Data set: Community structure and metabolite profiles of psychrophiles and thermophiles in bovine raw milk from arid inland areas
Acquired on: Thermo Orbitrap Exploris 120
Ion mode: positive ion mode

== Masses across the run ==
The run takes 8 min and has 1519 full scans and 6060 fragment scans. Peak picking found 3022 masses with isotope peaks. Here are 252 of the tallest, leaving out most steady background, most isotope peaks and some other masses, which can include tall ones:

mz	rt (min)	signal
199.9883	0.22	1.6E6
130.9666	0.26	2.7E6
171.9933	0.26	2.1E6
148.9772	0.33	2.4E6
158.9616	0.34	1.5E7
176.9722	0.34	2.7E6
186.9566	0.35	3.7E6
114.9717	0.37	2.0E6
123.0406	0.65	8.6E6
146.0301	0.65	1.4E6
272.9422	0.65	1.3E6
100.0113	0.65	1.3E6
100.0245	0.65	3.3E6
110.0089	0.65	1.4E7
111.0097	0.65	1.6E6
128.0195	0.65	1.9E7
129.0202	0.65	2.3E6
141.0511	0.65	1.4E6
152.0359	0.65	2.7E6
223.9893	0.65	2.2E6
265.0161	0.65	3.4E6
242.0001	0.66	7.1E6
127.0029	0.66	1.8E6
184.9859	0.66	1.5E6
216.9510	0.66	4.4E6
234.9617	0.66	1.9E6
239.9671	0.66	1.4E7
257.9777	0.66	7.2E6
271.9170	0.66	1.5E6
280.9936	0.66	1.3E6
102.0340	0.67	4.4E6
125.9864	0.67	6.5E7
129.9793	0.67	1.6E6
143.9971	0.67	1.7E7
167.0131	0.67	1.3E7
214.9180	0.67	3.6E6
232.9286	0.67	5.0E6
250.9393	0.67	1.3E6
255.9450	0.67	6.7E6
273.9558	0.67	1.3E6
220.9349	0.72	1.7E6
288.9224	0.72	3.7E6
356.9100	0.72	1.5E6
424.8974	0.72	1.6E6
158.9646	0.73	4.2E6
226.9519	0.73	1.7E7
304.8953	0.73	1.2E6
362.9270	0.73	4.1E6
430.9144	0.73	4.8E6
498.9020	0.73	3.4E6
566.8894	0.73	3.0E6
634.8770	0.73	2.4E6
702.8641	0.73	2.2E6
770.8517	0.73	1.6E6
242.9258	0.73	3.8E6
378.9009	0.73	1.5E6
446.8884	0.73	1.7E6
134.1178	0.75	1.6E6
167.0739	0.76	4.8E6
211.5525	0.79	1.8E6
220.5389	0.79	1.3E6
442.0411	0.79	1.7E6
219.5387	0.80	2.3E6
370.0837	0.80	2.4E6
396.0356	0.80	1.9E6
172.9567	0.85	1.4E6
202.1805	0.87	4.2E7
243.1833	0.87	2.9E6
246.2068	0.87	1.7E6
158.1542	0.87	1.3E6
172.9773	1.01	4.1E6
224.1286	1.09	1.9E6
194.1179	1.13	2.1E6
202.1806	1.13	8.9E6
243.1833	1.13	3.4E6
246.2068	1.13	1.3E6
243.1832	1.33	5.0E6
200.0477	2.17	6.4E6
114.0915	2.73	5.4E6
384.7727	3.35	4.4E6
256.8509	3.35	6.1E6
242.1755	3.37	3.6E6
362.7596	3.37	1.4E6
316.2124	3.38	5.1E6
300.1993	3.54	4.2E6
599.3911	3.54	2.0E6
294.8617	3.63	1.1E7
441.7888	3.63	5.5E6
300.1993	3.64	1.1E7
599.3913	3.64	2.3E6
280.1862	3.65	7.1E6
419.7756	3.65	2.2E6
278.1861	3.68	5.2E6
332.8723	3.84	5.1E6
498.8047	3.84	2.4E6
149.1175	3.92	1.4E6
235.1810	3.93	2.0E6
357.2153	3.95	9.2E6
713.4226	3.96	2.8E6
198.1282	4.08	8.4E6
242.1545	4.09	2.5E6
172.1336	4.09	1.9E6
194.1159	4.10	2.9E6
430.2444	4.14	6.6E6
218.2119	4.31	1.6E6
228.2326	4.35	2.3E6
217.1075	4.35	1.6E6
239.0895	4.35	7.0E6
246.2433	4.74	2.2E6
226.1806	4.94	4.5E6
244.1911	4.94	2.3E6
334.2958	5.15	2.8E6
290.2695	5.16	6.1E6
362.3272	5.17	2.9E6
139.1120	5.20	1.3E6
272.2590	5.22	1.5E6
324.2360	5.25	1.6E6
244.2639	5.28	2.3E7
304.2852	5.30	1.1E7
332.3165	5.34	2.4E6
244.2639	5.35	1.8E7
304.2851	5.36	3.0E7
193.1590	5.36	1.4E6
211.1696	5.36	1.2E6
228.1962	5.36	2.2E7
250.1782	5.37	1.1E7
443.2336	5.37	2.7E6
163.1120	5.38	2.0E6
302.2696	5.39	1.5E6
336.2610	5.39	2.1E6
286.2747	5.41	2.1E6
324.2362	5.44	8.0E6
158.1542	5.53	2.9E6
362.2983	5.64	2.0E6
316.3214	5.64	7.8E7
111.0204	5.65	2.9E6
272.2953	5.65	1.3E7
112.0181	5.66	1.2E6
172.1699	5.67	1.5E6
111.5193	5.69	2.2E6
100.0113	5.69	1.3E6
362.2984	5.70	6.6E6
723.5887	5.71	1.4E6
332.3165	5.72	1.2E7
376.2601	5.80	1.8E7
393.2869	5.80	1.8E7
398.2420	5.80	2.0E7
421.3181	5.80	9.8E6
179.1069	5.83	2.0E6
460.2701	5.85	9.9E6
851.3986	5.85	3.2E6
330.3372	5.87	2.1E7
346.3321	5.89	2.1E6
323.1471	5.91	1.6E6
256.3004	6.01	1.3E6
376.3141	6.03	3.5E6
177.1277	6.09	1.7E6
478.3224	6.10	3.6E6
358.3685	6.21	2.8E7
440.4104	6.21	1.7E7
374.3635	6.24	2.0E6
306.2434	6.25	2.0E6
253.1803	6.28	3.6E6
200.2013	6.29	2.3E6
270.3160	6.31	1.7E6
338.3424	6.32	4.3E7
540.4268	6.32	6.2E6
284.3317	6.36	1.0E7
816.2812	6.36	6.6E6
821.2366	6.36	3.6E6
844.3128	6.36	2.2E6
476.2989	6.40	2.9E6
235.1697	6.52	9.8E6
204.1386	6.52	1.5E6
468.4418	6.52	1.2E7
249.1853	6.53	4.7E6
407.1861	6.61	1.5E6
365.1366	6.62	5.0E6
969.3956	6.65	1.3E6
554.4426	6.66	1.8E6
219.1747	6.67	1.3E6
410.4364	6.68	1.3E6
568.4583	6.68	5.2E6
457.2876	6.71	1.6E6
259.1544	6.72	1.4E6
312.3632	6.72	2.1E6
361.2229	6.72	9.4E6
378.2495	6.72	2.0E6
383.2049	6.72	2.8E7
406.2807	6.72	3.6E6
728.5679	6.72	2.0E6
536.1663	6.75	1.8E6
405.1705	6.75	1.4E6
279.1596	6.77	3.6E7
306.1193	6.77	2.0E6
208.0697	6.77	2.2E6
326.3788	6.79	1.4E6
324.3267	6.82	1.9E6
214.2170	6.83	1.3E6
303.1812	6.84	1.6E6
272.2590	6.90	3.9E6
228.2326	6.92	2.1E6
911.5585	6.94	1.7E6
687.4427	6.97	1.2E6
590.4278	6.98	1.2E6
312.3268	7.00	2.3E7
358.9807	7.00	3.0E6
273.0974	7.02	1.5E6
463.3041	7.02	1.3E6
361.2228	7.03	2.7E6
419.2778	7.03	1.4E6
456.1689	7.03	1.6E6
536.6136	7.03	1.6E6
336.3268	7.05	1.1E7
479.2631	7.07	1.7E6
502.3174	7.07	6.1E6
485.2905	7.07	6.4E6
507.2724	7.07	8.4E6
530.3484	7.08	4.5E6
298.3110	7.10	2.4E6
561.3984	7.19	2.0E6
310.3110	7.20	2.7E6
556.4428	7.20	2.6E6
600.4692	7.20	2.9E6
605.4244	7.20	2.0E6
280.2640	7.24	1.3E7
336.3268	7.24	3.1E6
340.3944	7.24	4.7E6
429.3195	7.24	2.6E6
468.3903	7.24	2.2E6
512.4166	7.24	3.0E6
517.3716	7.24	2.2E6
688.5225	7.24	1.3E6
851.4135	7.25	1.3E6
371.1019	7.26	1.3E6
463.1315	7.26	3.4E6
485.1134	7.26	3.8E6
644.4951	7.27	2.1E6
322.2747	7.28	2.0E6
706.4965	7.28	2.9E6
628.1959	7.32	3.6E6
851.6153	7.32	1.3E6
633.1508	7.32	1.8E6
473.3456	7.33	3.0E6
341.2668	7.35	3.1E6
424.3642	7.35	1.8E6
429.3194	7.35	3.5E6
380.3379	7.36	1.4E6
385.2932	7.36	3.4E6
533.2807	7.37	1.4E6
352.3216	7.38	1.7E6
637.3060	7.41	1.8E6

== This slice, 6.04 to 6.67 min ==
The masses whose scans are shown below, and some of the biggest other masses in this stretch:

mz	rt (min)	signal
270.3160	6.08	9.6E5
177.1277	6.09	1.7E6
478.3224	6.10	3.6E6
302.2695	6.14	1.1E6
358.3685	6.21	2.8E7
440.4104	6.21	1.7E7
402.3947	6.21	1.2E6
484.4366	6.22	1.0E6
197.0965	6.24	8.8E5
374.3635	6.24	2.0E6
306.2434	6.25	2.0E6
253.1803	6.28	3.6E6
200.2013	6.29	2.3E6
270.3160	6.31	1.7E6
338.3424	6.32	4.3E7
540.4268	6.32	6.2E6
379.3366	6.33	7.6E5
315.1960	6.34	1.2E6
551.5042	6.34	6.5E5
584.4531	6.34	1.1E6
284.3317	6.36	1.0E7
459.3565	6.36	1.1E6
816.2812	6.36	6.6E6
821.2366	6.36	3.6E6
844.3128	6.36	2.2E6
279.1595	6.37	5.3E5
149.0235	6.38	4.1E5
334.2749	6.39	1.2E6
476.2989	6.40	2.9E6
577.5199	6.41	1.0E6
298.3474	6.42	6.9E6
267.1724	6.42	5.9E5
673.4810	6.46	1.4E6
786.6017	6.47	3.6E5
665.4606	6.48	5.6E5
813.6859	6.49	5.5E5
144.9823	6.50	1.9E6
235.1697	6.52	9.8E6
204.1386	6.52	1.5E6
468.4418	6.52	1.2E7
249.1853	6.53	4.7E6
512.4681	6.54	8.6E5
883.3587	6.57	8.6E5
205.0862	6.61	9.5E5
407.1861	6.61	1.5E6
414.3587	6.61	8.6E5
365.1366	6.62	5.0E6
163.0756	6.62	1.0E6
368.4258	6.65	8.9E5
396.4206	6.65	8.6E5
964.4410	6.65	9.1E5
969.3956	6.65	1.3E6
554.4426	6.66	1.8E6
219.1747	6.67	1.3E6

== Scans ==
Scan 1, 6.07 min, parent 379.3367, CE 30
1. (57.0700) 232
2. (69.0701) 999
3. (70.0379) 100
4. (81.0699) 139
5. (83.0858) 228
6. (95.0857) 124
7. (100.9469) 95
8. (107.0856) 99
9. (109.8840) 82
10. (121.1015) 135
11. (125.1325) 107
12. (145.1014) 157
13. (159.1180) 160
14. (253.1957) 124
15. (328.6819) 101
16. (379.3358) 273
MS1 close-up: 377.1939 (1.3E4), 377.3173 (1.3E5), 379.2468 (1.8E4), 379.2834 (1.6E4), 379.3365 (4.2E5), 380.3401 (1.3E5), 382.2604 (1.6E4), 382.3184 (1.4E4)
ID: Composition C28H43+; not identified further. (p = 0.99).
Peak formulas, by exact mass: 57.0700 = C4H9+; 69.0701 = C5H9+; 81.0699 = C6H9+; 83.0858 = C6H11+; 95.0857 = C7H11+; 107.0856 = C8H11+; 121.1015 = C9H13+; 125.1325 = C9H17+; 145.1014 = C11H13+; 159.1180 = C12H15+; 253.1957 = C19H25+; 379.3358 = precursor

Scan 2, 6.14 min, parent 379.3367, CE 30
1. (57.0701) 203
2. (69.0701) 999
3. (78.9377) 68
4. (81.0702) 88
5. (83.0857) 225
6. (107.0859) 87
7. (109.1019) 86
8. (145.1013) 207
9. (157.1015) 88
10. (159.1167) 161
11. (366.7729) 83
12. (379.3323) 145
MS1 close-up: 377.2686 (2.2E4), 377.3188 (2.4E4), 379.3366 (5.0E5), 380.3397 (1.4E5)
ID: Composition C28H43+; not identified further. (p = 0.99).
Peak formulas, by exact mass: 57.0701 = C4H9+; 69.0701 = C5H9+; 81.0702 = C6H9+; 83.0857 = C6H11+; 107.0859 = C8H11+; 109.1019 = C8H13+; 145.1013 = C11H13+; 157.1015 = C12H13+; 159.1167 = C12H15+; 379.3323 = precursor

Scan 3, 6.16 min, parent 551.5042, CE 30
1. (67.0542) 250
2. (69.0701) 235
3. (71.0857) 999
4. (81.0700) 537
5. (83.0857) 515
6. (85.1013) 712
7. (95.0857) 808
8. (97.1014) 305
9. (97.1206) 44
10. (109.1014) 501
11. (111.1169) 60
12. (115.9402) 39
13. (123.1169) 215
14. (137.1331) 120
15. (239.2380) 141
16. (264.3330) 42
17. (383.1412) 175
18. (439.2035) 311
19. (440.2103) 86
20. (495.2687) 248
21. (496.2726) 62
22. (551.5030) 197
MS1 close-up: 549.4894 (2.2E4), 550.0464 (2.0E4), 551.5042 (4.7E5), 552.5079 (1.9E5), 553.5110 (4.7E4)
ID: Composition C35H67O4+; not identified further. (p = 1.00).
Peak formulas, by exact mass: 67.0542 = C5H7+; 69.0701 = C5H9+; 71.0857 = C5H11+; 81.0700 = C6H9+; 83.0857 = C6H11+; 85.1013 = C6H13+; 95.0857 = C7H11+; 97.1014 = C7H13+; 109.1014 = C8H13+; 111.1169 = C8H15+; 123.1169 = C9H15+; 137.1331 = C10H17+; 239.2380 = C16H31O+; 551.5030 = precursor

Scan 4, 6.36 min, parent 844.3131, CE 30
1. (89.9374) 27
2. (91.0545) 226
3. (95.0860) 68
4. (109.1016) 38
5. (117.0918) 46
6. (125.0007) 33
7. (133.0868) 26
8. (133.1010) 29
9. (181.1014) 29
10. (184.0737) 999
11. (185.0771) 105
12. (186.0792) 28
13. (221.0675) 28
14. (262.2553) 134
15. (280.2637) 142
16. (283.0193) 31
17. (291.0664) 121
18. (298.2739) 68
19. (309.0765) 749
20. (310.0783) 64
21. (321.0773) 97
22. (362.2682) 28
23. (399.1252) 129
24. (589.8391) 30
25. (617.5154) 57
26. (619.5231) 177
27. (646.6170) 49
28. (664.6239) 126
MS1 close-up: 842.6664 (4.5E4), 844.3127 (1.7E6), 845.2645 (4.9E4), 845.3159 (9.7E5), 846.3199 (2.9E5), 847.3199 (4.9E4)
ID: Fragments with one fitting formula: 95.0860 C7H11+, 91.0545 C7H7+.

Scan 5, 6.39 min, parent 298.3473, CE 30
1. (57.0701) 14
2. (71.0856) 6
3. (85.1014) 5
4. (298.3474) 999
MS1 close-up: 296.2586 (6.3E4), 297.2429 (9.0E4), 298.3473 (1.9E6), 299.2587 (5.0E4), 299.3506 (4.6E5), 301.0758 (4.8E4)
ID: Composition C20H44N+; not identified further. (p = 1.00).
Peak formulas, by exact mass: 57.0701 = C4H9+; 71.0856 = C5H11+; 85.1014 = C6H13+; 298.3474 = precursor

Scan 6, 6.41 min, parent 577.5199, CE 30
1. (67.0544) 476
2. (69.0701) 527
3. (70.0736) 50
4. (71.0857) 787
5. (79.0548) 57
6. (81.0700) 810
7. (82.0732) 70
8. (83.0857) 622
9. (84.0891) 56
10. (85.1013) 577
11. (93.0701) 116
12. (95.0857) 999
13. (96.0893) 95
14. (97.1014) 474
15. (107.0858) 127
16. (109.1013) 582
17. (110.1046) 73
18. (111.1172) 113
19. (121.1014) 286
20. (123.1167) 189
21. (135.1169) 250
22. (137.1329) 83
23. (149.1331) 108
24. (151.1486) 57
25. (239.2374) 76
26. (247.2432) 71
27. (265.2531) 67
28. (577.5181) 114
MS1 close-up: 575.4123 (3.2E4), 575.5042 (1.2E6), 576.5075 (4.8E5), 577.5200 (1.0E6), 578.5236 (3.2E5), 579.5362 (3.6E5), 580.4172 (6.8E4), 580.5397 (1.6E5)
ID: Composition C37H69O4+; not identified further. (p = 1.00).
Peak formulas, by exact mass: 67.0544 = C5H7+; 69.0701 = C5H9+; 71.0857 = C5H11+; 79.0548 = C6H7+; 81.0700 = C6H9+; 83.0857 = C6H11+; 85.1013 = C6H13+; 93.0701 = C7H9+; 95.0857 = C7H11+; 97.1014 = C7H13+; 107.0858 = C8H11+; 109.1013 = C8H13+; 111.1172 = C8H15+; 121.1014 = C9H13+; 123.1167 = C9H15+; 135.1169 = C10H15+; 137.1329 = C10H17+; 149.1331 = C11H17+; 151.1486 = C11H19+; 239.2374 = C16H31O+; 247.2432 = C18H31+; 265.2531 = C18H33O+; 577.5181 = precursor

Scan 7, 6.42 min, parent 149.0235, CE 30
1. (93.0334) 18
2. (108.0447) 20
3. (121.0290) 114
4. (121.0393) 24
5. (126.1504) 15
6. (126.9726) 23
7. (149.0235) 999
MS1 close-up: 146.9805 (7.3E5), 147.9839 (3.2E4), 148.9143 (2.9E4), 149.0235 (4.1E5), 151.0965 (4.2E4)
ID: Composition C8H5O3+; not identified further. May be an in-source fragment. (p = 1.00).
Peak formulas, by exact mass: 93.0334 = C6H5O+ (loss of C2O2); 121.0290 = C7H5O2+ (loss of CO); 149.0235 = precursor

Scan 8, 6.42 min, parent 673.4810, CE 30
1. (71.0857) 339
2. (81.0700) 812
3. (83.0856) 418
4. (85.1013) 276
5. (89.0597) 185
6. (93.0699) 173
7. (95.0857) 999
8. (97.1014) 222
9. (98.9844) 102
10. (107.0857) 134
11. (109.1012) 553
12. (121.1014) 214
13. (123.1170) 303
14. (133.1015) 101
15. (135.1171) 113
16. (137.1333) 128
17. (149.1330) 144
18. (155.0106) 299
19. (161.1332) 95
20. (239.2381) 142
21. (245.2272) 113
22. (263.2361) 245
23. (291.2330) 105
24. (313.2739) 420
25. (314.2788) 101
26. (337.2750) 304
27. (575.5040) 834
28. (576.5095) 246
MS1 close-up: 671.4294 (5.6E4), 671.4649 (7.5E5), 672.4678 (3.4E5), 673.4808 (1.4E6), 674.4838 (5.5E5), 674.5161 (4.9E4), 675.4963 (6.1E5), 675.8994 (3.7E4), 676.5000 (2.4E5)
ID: Likely formula C37H69O8P ([M+H]+, ion C37H70O8P+). (p = 0.99).
Peak formulas, by exact mass: 71.0857 = C5H11+; 81.0700 = C6H9+; 83.0856 = C6H11+; 85.1013 = C6H13+; 93.0699 = C7H9+; 95.0857 = C7H11+; 97.1014 = C7H13+; 98.9844 = H4O4P+; 107.0857 = C8H11+; 109.1012 = C8H13+; 121.1014 = C9H13+; 123.1170 = C9H15+; 133.1015 = C10H13+; 135.1171 = C10H15+; 137.1333 = C10H17+; 149.1330 = C11H17+; 155.0106 = C3H8O5P+; 161.1332 = C12H17+; 239.2381 = C16H31O+; 245.2272 = C18H29+; 291.2330 = C19H31O2+; 313.2739 = C19H37O3+; 337.2750 = C21H37O3+; 575.5040 = C37H67O4+ (loss of H3PO4)

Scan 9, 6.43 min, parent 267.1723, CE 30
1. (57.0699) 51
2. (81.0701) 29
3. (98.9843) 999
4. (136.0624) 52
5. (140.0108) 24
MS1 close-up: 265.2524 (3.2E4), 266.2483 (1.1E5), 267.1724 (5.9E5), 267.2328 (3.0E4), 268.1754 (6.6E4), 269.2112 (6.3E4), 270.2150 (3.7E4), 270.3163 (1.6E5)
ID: Likely formula C12H27O4P ([M+H]+, ion C12H28O4P+). (p = 0.92). Class: Organic phosphoric acids and derivatives.
Peak formulas, by exact mass: 57.0699 = C4H9+; 98.9843 = H4O4P+

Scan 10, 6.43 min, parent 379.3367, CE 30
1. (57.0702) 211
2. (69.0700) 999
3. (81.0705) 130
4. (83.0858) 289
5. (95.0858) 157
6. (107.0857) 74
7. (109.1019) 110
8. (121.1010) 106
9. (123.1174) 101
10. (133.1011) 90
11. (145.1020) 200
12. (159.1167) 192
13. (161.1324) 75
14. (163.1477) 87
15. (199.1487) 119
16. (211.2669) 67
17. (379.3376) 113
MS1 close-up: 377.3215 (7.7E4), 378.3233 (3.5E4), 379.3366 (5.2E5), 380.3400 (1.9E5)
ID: Composition C28H43+; not identified further. (p = 0.99).
Peak formulas, by exact mass: 57.0702 = C4H9+; 69.0700 = C5H9+; 81.0705 = C6H9+; 83.0858 = C6H11+; 95.0858 = C7H11+; 107.0857 = C8H11+; 109.1019 = C8H13+; 121.1010 = C9H13+; 123.1174 = C9H15+; 133.1011 = C10H13+; 145.1020 = C11H13+; 159.1167 = C12H15+; 161.1324 = C12H17+; 163.1477 = C12H19+; 199.1487 = C15H19+; 379.3376 = precursor

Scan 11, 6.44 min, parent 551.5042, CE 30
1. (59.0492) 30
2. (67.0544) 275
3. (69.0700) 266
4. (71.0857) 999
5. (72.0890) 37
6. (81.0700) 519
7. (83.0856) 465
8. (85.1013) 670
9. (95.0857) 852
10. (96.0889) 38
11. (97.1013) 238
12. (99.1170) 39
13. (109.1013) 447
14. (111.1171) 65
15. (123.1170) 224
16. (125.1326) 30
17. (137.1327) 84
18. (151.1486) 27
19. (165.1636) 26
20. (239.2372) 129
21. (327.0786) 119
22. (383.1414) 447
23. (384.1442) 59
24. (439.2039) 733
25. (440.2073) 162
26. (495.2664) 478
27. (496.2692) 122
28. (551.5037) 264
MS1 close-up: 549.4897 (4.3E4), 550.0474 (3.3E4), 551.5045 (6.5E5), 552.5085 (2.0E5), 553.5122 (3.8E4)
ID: Composition C35H67O4+; not identified further. (p = 0.98).
Peak formulas, by exact mass: 67.0544 = C5H7+; 69.0700 = C5H9+; 71.0857 = C5H11+; 81.0700 = C6H9+; 83.0856 = C6H11+; 85.1013 = C6H13+; 95.0857 = C7H11+; 97.1013 = C7H13+; 109.1013 = C8H13+; 111.1171 = C8H15+; 123.1170 = C9H15+; 137.1327 = C10H17+; 239.2372 = C16H31O+; 551.5037 = precursor

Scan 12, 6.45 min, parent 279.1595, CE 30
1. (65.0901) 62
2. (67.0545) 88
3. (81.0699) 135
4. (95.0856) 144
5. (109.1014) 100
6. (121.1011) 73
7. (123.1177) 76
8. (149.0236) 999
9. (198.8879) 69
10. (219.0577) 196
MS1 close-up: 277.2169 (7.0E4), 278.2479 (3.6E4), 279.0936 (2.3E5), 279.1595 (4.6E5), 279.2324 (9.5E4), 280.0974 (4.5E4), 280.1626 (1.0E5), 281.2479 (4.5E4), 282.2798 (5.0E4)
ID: C16H22O4, [M+H]+: Dibutyl phthalate or an isomer (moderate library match). CCCCOC(=O)c1ccccc1C(=O)OCCCC.
Peak formulas, by exact mass: 67.0545 = C5H7+; 81.0699 = C6H9+; 95.0856 = C7H11+; 109.1014 = C8H13+; 121.1011 = C9H13+; 123.1177 = C9H15+; 149.0236 = C8H5O3+

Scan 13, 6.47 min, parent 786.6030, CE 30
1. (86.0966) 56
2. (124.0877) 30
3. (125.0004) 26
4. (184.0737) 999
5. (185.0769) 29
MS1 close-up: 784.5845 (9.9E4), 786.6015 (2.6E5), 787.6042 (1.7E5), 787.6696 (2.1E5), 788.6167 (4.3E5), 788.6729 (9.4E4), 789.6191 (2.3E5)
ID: PC 36:2, C44H84NO8P, [M+H]+; phosphatidylcholine by its class-specific fragments.
Peak formulas, by exact mass: 86.0966 = C5H12N+; 184.0737 = C5H15NO4P+

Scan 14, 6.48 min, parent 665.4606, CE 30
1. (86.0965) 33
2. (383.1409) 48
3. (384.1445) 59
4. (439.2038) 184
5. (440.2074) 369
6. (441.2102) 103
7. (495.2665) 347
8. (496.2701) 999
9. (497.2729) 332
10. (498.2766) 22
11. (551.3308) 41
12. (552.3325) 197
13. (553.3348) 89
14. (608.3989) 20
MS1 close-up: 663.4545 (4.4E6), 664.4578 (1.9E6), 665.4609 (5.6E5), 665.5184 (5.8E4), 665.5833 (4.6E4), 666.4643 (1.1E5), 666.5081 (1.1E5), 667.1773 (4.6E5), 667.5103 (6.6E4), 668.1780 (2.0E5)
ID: Tentative composition C42H64O4P+. The selected precursor is its M+2 isotope peak.

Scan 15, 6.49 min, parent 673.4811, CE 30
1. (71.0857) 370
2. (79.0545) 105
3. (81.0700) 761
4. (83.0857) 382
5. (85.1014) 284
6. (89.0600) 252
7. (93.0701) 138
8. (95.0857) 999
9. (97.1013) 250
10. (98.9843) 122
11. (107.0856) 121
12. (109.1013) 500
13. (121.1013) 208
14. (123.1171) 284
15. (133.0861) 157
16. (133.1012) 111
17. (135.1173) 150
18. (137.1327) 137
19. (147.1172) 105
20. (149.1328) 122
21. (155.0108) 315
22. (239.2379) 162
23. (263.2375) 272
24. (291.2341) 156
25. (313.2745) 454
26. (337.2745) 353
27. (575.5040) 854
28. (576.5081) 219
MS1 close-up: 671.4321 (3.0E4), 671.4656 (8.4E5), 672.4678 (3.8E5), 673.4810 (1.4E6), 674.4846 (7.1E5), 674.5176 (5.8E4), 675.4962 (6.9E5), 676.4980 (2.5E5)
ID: Likely formula C37H69O8P ([M+H]+, ion C37H70O8P+). (p = 0.99).
Peak formulas, by exact mass: 71.0857 = C5H11+; 79.0545 = C6H7+; 81.0700 = C6H9+; 83.0857 = C6H11+; 85.1014 = C6H13+; 93.0701 = C7H9+; 95.0857 = C7H11+; 97.1013 = C7H13+; 98.9843 = H4O4P+; 107.0856 = C8H11+; 109.1013 = C8H13+; 121.1013 = C9H13+; 123.1171 = C9H15+; 133.1012 = C10H13+; 135.1173 = C10H15+; 137.1327 = C10H17+; 147.1172 = C11H15+; 149.1328 = C11H17+; 155.0108 = C3H8O5P+; 239.2379 = C16H31O+; 263.2375 = C18H31O+; 313.2745 = C19H37O3+; 337.2745 = C21H37O3+; 575.5040 = C37H67O4+ (loss of H3PO4)

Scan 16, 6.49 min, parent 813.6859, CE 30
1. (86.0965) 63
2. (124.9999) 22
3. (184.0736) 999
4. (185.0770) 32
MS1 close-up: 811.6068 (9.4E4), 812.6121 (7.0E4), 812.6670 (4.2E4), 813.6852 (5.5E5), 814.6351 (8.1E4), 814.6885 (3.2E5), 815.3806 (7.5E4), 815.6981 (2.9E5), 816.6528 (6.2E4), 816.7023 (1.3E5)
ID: [M+H]+ of SM 42:2;O2, C47H93N2O6P. (p = 0.98).
Peak formulas, by exact mass: 86.0965 = C5H12N+; 184.0736 = C5H15NO4P+

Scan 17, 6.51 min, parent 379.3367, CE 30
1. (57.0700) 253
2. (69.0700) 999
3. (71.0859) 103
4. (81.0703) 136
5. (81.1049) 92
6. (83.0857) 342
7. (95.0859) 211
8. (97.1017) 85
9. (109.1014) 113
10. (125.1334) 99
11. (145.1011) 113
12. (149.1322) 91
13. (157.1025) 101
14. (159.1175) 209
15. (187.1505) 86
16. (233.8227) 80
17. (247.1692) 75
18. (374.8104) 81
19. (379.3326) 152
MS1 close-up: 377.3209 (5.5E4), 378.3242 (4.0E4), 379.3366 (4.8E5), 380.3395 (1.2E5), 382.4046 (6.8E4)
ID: Composition C28H43+; not identified further. (p = 0.99). Class: Steroids and steroid derivatives.
Peak formulas, by exact mass: 57.0700 = C4H9+; 69.0700 = C5H9+; 71.0859 = C5H11+; 81.0703 = C6H9+; 83.0857 = C6H11+; 95.0859 = C7H11+; 97.1017 = C7H13+; 109.1014 = C8H13+; 125.1334 = C9H17+; 145.1011 = C11H13+; 149.1322 = C11H17+; 159.1175 = C12H15+; 379.3326 = precursor

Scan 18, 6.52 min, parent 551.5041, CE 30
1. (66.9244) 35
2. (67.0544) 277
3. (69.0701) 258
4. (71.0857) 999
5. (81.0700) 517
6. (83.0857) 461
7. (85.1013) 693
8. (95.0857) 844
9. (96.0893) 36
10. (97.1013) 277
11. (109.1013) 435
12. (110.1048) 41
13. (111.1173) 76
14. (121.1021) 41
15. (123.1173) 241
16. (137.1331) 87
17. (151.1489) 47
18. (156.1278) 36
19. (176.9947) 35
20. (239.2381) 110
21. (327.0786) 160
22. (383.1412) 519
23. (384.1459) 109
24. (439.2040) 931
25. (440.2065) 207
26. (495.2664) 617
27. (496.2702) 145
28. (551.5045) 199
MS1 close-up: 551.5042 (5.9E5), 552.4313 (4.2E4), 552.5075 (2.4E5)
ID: Composition C35H67O4+; not identified further. (p = 0.98).
Peak formulas, by exact mass: 67.0544 = C5H7+; 69.0701 = C5H9+; 71.0857 = C5H11+; 81.0700 = C6H9+; 83.0857 = C6H11+; 85.1013 = C6H13+; 95.0857 = C7H11+; 97.1013 = C7H13+; 109.1013 = C8H13+; 111.1173 = C8H15+; 121.1021 = C9H13+; 123.1173 = C9H15+; 137.1331 = C10H17+; 151.1489 = C11H19+; 239.2381 = C16H31O+; 551.5045 = precursor

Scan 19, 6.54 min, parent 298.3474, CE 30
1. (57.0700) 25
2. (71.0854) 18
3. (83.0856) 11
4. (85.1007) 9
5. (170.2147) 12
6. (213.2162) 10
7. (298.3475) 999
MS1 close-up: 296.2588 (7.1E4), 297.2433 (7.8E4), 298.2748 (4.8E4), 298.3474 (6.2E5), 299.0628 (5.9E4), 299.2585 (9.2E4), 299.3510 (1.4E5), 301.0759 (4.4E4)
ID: Composition C20H44N+; not identified further. (p = 1.00).
Peak formulas, by exact mass: 57.0700 = C4H9+; 71.0854 = C5H11+; 83.0856 = C6H11+; 85.1007 = C6H13+; 298.3475 = precursor

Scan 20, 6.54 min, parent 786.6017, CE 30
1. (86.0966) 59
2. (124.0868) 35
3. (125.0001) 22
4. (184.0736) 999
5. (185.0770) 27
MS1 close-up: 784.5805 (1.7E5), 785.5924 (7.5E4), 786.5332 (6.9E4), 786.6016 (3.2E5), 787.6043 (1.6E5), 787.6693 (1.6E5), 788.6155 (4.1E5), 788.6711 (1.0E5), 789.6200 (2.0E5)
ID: Level 3: PC 36:2 | C44H84NO8P | [M+H]+.
Peak formulas, by exact mass: 86.0966 = C5H12N+; 184.0736 = C5H15NO4P+

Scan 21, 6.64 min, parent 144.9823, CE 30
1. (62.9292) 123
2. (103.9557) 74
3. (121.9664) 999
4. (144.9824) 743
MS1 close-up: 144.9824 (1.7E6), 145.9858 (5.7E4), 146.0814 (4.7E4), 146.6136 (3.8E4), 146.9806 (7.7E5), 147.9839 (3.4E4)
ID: Reads as inorganic or metal-containing ion. (p = 0.80)

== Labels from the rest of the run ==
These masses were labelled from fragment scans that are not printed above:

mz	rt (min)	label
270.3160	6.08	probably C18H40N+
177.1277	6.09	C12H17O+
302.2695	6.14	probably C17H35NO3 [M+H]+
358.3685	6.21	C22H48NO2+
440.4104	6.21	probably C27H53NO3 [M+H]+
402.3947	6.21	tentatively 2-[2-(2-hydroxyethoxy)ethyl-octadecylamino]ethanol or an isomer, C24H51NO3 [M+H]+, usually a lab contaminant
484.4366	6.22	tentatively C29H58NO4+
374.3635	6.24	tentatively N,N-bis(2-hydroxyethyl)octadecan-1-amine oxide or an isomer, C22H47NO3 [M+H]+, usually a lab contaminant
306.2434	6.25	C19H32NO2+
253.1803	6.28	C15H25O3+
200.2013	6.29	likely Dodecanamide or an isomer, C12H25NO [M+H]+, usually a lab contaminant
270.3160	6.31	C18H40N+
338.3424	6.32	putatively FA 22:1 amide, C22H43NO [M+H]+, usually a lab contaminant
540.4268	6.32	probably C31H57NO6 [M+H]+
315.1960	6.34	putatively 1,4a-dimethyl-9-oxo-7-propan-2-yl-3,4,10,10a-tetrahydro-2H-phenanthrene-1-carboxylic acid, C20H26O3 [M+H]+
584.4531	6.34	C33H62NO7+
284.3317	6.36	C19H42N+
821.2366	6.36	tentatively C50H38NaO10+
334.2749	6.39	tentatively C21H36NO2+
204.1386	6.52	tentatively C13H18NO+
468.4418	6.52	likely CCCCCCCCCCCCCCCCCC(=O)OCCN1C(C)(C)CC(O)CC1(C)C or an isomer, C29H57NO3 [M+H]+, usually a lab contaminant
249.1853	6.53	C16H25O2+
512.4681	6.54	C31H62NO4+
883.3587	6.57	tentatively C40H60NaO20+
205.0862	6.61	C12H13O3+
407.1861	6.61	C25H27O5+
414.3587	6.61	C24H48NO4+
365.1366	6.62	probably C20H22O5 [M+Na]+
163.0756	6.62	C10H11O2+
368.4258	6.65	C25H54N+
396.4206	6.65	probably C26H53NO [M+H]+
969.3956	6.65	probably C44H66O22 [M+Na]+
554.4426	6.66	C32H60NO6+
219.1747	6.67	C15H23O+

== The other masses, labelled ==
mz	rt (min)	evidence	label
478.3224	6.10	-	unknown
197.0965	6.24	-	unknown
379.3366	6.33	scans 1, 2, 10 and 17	C28H43+
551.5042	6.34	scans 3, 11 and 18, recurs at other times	C35H67O4+ (perhaps background, or a peak's tail)
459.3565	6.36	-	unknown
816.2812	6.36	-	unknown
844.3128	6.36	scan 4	unknown
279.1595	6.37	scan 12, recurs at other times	tentatively Dibutyl phthalate or an isomer, C16H22O4 [M+H]+, usually a lab contaminant (perhaps background, or a peak's tail)
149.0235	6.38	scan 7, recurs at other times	C8H5O3+ (perhaps background, or a peak's tail)
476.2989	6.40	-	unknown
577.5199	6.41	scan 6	C37H69O4+
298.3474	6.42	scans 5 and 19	C20H44N+
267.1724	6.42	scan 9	probably C12H27O4P [M+H]+
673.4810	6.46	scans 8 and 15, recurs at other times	probably C37H69O8P [M+H]+ (perhaps background, or a peak's tail)
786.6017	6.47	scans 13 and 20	PC 36:2, C44H84NO8P [M+H]+
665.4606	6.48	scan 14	perhaps an isotope peak of C42H64O4P+
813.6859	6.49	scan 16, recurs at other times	SM 42:2;O2, C47H93N2O6P [M+H]+ (perhaps background, or a peak's tail)
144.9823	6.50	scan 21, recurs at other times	probably an inorganic or metal-containing ion (perhaps background, or a peak's tail)
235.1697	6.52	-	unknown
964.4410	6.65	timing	probably [M+NH4]+ of the molecule that gives 969.3956 (C44H66O22)

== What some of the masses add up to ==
- At 6.65 min, 2 masses probably come from one molecule, C44H66O22: 969.3956 [M+Na]+ and 964.4410 [M+NH4]+.